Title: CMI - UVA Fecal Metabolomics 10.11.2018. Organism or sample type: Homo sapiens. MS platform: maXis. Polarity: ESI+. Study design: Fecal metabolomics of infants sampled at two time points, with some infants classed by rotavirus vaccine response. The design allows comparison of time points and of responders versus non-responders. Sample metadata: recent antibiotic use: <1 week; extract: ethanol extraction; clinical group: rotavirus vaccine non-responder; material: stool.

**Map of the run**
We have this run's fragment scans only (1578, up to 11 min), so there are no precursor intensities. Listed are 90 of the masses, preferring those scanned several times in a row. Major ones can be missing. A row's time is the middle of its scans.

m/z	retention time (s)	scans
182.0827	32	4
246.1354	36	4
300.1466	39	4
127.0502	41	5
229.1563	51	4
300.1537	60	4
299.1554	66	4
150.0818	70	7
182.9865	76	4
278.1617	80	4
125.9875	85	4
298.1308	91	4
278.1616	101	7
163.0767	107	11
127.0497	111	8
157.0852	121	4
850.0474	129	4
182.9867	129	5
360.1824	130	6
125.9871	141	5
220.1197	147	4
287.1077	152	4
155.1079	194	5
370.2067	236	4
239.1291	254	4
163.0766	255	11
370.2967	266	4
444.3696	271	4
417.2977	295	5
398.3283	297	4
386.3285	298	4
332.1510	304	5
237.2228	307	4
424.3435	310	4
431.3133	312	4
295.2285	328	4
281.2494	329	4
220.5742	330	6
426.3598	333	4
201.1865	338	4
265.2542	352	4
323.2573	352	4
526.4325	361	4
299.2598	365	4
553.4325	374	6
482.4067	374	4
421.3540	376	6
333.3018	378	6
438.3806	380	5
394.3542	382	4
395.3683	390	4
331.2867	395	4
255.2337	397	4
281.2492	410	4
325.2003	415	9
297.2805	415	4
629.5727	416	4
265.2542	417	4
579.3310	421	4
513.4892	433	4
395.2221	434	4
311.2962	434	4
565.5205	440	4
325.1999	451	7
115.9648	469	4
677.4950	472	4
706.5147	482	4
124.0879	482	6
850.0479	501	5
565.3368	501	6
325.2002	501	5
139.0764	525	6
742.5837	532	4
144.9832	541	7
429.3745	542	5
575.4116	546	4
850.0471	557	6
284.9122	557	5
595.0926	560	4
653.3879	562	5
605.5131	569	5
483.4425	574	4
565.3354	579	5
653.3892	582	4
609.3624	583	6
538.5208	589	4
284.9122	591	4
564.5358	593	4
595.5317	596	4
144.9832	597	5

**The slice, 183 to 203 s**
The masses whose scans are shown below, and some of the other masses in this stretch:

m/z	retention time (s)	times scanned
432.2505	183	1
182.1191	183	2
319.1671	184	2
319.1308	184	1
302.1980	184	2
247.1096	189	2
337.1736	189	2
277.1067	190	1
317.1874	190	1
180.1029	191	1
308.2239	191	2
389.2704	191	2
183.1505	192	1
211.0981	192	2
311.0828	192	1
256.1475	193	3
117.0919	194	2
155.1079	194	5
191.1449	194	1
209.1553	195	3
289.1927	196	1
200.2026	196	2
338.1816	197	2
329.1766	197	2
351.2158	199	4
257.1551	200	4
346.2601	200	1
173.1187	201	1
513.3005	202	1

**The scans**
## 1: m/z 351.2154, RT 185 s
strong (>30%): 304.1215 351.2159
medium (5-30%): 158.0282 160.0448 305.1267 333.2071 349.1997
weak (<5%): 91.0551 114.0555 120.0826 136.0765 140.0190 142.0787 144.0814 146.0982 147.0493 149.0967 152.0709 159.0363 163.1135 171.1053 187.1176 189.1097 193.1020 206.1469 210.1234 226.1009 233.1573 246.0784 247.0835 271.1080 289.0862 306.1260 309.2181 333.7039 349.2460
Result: Fragments with one fitting formula: 146.0982 C10H12N+, 144.0814 C10H10N+, 120.0826 C8H10N+, 114.0555 C5H8NO2+, 91.0551 C7H7+.

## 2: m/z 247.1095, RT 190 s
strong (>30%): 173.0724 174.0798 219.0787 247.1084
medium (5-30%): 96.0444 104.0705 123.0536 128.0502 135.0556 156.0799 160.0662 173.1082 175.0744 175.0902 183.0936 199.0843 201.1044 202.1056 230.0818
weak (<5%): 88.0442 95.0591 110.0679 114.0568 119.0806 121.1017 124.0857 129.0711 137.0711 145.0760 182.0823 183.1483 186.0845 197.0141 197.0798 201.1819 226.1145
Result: Ion C13H15N2O3+, likely [M+H]+ of C13H14N2O3; structure open.
Peak formulas, by exact mass: 96.0444 = C5H6NO+; 104.0705 = C4H10NO2+; 114.0568 = C5H8NO2+; 121.1017 = C9H13+; 128.0502 = C9H6N+; 129.0711 = C10H9+; 135.0556 = C7H7N2O+; 137.0711 = C7H9N2O+; 145.0760 = C9H9N2+; 173.0724 = C10H9N2O+ (loss of C3H6O2); 173.1082 = C11H13N2+ (loss of C2H2O3); 174.0798 = C10H10N2O+•; 182.0823 = C9H12NO3+ (loss of C4H3N); 183.0936 = C12H11N2+ (loss of CH2O2 + H2O); 201.1044 = C12H13N2O+ (loss of CH2O2); 219.0787 = C11H11N2O3+ (loss of C2H4); 230.0818 = C13H12NO3+ (loss of NH3); 247.1084 = C13H15N2O3+ precursor

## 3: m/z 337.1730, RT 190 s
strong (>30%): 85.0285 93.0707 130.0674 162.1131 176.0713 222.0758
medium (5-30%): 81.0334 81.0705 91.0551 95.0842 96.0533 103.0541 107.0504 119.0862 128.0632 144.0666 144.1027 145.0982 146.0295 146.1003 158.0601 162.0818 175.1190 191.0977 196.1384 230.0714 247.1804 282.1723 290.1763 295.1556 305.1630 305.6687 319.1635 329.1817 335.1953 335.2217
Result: Neutral losses: H2O to 319.1635, C6H10O5 to 175.1190. Fragments with one fitting formula: 144.0666 C6H10NO3+, 119.0862 C9H11+, 107.0504 C7H7O+, 93.0707 C7H9+, 91.0551 C7H7+, 85.0285 C4H5O2+, 81.0705 C6H9+.

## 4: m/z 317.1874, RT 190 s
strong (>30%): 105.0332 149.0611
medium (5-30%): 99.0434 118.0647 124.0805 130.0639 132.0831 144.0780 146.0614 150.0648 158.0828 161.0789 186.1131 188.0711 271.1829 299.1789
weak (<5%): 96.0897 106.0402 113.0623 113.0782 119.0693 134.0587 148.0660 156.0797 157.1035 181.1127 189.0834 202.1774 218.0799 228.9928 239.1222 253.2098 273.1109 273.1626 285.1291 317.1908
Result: Ion C18H25N2O3+, likely [M+H]+ of C18H24N2O3; structure open.
Peak formulas, by exact mass: 105.0332 = C7H5O+; 146.0614 = C9H8NO+; 149.0611 = C9H9O2+; 158.0828 = C7H12NO3+; 186.1131 = C9H16NO3+; 188.0711 = C11H10NO2+; 271.1829 = C17H23N2O+ (loss of CH2O2); 299.1789 = C18H23N2O2+ (loss of H2O); 317.1908 = C18H25N2O3+ precursor

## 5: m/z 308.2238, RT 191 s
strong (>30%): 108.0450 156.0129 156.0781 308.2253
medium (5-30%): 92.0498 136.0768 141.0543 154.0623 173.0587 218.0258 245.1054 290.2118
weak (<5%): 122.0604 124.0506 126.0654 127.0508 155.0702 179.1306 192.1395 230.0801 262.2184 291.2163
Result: Ion C18H30NO3+, likely [M+H]+ of C18H29NO3; structure open.
Peak formulas, by exact mass: 92.0498 = C6H6N+; 108.0450 = C6H6NO+; 122.0604 = C7H8NO+; 136.0768 = C8H10NO+; 290.2118 = C18H28NO2+ (loss of H2O); 308.2253 = C18H30NO3+ precursor

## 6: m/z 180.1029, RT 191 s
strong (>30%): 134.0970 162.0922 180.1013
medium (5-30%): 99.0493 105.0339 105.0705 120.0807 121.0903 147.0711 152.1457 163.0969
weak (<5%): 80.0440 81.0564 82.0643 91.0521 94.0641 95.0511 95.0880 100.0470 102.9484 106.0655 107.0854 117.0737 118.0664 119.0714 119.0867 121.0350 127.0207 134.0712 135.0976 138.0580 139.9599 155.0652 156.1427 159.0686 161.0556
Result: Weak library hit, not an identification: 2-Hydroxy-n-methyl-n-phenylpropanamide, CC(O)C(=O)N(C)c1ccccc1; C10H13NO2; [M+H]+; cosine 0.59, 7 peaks. Candidate ion formulas, none certain: C10H14NO2+ 0.94. Top candidate: [M+H]+ of C10H13NO2. If C10H14NO2+: assigned product ions: 162.0922 C10H12NO+, 134.0970 C9H12N+, 120.0807 C8H10N+, 119.0867 C9H11+, 118.0664 C8H8N+, 107.0854 C8H11+, 106.0655 C7H8N+, 105.0705 C8H9+, 105.0339 C7H5O+. Neutral losses: H2O to 162.0922, CH2O2 to 134.0970, C2H4O2 to 120.0807, C2H5NO2 to 105.0705.

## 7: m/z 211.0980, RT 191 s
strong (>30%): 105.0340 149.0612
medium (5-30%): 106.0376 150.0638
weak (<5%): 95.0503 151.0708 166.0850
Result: [M+H]+ of C11H14O4, probably 2-(2-Hydroxyethoxy)ethyl benzoate, O=C(OCCOCCO)c1ccccc1. Likely class: Benzene and substituted derivatives.
Possible structures for C11H14O4 [M+H]+ (probability): 2-(2-Hydroxyethoxy)ethyl benzoate, O=C(OCCOCCO)c1ccccc1 75%; not listed 25%
Peak formulas, by exact mass: 105.0340 = C7H5O+ benzoyl; 149.0612 = C9H9O2+ (loss of C2H6O2)

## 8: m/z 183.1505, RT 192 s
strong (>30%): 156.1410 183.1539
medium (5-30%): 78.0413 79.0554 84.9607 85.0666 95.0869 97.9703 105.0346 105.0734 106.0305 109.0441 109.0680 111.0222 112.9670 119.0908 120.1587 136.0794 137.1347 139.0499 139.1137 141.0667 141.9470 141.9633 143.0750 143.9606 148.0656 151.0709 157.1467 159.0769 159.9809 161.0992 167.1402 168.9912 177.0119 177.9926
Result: Ion formula probably C10H19N2O+. Much of the strong signal is not assigned to this ion.

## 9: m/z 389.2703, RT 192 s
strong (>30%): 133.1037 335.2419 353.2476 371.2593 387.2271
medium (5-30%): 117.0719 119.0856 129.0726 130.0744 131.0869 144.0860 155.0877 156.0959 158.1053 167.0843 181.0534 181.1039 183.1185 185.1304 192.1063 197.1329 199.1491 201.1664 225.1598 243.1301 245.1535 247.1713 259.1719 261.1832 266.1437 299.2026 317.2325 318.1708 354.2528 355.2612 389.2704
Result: Composition C24H37O4+; not identified further.

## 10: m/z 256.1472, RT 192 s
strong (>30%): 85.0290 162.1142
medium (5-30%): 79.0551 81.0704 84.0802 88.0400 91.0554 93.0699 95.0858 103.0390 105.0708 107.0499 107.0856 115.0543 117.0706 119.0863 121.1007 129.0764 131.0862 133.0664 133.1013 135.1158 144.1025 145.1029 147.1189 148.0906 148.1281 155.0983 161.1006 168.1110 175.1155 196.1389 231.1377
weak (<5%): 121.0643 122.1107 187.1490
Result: Fragments with one fitting formula: 147.1189 C11H15+, 145.1029 C11H13+, 119.0863 C9H11+, 107.0856 C8H11+, 105.0708 C8H9+, 95.0858 C7H11+, 93.0699 C7H9+, 91.0554 C7H7+, 81.0704 C6H9+, 79.0551 C6H7+.

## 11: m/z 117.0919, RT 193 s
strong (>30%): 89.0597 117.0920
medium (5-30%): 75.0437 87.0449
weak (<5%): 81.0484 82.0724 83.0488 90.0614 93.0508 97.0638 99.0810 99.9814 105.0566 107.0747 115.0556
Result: Ion C6H13O2+, likely [M+H]+ of C6H12O2; structure open. Likely class: Fatty Acyls.
Possible structures for C6H12O2 [M+H]+ (probability): hexanoate, CCCCCC(=O)O 37%; 4-Methylvaleric acid, CC(C)CCC(=O)O 7%; 2-Methylvaleric Acid, CCCC(C)C(=O)O 4%; 2,2-dimethylbutyric acid, CCC(C)(C)C(=O)O 3%; 2-ethylbutyric acid, CCC(CC)C(=O)O 3%; not listed 46%
Peak formulas, by exact mass: 75.0437 = C3H7O2+ (loss of C3H6); 83.0488 = C5H7O+; 87.0449 = C4H7O2+ (loss of C2H6); 89.0597 = C4H9O2+ (loss of C2H4); 99.0810 = C6H11O+ (loss of H2O); 117.0920 = C6H13O2+ precursor

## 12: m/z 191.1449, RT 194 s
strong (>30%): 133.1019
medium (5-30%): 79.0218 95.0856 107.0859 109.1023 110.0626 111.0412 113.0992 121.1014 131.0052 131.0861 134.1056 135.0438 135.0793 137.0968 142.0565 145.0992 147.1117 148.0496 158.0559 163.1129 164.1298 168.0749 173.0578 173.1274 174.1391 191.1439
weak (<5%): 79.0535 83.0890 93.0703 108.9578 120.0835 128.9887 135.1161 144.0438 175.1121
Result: Ion C13H19O+, likely [M+H]+ of C13H18O; structure open.
Possible structures for C13H18O [M+H]+ (probability): 3-(4-Isopropylphenyl)isobutyraldehyde, CC(C=O)Cc1ccc(C(C)C)cc1 7%; Megastigmatrienone, C=CC=CC1C(C)=CC(=O)CC1(C)C 5%; 4-(2,4,4-trimethylcyclohexa-1,5-dien-1-yl)but-3-en-2-one, CC(=O)C=CC1=C(C)CC(C)(C)C=C1 5%; not listed 83%
Peak formulas, by exact mass: 93.0703 = C7H9+ (loss of C6H10O); 95.0856 = C7H11+ (loss of C6H8O); 107.0859 = C8H11+ (loss of C5H8O); 109.1023 = C8H13+ (loss of C5H6O); 121.1014 = C9H13+ (loss of C4H6O); 131.0861 = C10H11+ (loss of C3H8O); 133.1019 = C10H13+ (loss of C3H6O); 137.0968 = C9H13O+ (loss of C4H6); 163.1129 = C11H15O+ (loss of C2H4); 175.1121 = C12H15O+ (loss of CH4); 191.1439 = C13H19O+ precursor

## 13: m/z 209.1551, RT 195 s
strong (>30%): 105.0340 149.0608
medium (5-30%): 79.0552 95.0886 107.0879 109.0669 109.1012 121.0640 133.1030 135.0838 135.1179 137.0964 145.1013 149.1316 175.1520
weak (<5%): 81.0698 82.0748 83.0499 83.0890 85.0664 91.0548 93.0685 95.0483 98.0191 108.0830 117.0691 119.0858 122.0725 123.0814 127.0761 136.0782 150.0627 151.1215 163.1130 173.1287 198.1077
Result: Ion C13H21O2+, likely [M+H]+ of C13H20O2; structure open.
Possible structures for C13H20O2 [M+H]+ (probability): CC(=O)C=CC12OC1(C)CCCC2(C)C 12%; CC1=CC(=O)CC(C)(C)C1C=CC(C)O 6%; not listed 82%
Peak formulas, by exact mass: 79.0552 = C6H7+; 105.0340 = C7H5O+; 109.1012 = C8H13+; 119.0858 = C9H11+ (loss of C4H10O2); 123.0814 = C8H11O+ (loss of C5H10O); 133.1030 = C10H13+ (loss of C3H8O2); 135.1179 = C10H15+ (loss of C3H6O2); 137.0964 = C9H13O+ (loss of C4H8O); 145.1013 = C11H13+; 163.1130 = C11H15O+ (loss of C2H6O)

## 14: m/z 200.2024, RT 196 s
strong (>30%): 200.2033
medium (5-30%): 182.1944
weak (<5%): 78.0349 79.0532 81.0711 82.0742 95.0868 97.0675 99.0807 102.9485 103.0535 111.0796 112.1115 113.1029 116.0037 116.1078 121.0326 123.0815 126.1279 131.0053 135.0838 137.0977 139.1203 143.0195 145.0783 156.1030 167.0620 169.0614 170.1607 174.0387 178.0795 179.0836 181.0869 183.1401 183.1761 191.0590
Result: Ion C12H26NO+, likely [M+H]+ of C12H25NO; structure open.

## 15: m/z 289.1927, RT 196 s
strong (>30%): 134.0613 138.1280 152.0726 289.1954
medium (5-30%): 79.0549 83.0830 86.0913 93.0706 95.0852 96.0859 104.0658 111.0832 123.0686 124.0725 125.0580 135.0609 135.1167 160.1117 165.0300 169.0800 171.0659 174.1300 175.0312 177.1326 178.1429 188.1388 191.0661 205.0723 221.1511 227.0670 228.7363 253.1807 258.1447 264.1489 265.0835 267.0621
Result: Ion C17H25N2O2+, likely [M+H]+ of C17H24N2O2; structure open.
Possible structures for C17H24N2O2 [M+H]+ (probability): C=CCC1CC=CC(C)N1Cc1c(CO)cnc(C)c1O 39%; not listed 61%
Peak formulas, by exact mass: 79.0549 = C6H7+; 93.0706 = C7H9+; 95.0852 = C7H11+; 134.0613 = C8H8NO+; 135.1167 = C10H15+; 138.1280 = C9H16N+; 152.0726 = C8H10NO2+; 174.1300 = C12H16N+; 289.1954 = C17H25N2O2+ precursor

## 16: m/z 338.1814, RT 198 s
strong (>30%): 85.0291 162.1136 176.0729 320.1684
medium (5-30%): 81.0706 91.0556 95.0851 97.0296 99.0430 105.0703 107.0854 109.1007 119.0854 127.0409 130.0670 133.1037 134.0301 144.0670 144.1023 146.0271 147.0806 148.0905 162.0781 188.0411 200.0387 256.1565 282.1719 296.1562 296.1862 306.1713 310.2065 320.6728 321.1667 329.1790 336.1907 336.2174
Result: Candidate ion formulas, none certain: C18H28NO3S+ 0.11. Fragments with one fitting formula: 144.0670 C6H10NO3+, 130.0670 C9H8N+, 105.0703 C8H9+, 97.0296 C5H5O2+, 91.0556 C7H7+, 85.0291 C4H5O2+, 81.0706 C6H9+.

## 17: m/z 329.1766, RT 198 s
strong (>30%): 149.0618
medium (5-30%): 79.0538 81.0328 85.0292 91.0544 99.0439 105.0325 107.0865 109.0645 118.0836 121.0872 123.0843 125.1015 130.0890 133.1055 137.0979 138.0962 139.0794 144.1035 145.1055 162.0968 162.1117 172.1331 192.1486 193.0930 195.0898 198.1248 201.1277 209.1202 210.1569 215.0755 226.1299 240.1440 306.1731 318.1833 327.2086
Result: Ion C20H25O4+, likely [M+H]+ of C20H24O4; structure open.
Peak formulas, by exact mass: 79.0538 = C6H7+; 85.0292 = C4H5O2+; 91.0544 = C7H7+; 99.0439 = C5H7O2+; 107.0865 = C8H11+; 109.0645 = C7H9O+; 121.0872 = C5H13O3+; 137.0979 = C9H13O+; 149.0618 = C9H9O2+; 201.1277 = C14H17O+

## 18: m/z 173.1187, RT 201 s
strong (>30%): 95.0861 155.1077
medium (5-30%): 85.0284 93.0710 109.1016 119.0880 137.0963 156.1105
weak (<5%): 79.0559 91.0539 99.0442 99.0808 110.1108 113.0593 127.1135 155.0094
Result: Level 3: related to the [M+H]+ ion of gamma-Decalactone, CCCCCCC1CCC(=O)O1, with +O -CH2 (+1.9793 Da). 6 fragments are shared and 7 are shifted. Ion C9H17O3+, neutral C9H16O3. Treat the relationship as a lead only.
Peak formulas, by exact mass: 85.0284 = C4H5O2+ (loss of C5H12O); 91.0539 = C7H7+; 93.0710 = C7H9+; 95.0861 = C7H11+ (loss of C2H6O3); 99.0442 = C5H7O2+ (loss of C4H10O); 109.1016 = C8H13+ (loss of CH2O2 + H2O); 113.0593 = C6H9O2+ (loss of C3H8O); 137.0963 = C9H13O+ (loss of 2 H2O); 155.1077 = C9H15O2+ (loss of H2O)

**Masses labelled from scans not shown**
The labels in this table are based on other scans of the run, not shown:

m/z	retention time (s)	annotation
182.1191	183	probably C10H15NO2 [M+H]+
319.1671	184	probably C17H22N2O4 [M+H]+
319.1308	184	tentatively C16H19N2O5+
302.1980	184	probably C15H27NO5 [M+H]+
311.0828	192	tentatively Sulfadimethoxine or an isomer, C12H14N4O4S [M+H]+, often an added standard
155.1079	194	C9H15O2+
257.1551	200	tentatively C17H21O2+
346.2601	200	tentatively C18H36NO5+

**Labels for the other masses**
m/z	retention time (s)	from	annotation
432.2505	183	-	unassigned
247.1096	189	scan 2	probably C13H14N2O3 [M+H]+
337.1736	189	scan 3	unassigned
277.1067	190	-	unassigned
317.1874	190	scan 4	probably C18H24N2O3 [M+H]+
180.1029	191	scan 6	unassigned
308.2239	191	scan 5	probably C18H29NO3 [M+H]+
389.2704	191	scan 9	probably C24H37O4+
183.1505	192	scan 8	tentatively C10H19N2O+ (the spectrum may be mixed)
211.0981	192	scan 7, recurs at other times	likely 2-(2-Hydroxyethoxy)ethyl benzoate, C11H14O4 [M+H]+, usually a lab contaminant (perhaps background, or a peak's tail)
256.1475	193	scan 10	unassigned
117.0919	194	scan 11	probably C6H12O2 [M+H]+
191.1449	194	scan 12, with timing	probably [M+H-H2O]+ of the molecule that gives 209.1553 (C13H20O2)
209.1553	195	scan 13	probably C13H20O2 [M+H]+
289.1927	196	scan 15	probably C17H24N2O2 [M+H]+
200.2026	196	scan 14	probably C12H25NO [M+H]+
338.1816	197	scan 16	unassigned
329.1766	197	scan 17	probably C20H24O4 [M+H]+
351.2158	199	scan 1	unassigned
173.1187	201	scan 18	probably C9H16O3 [M+H]+
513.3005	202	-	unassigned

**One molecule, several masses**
- At 195 s, 2 masses probably come from one molecule, C13H20O2: 209.1553 [M+H]+ and 191.1449 [M+H-H2O]+.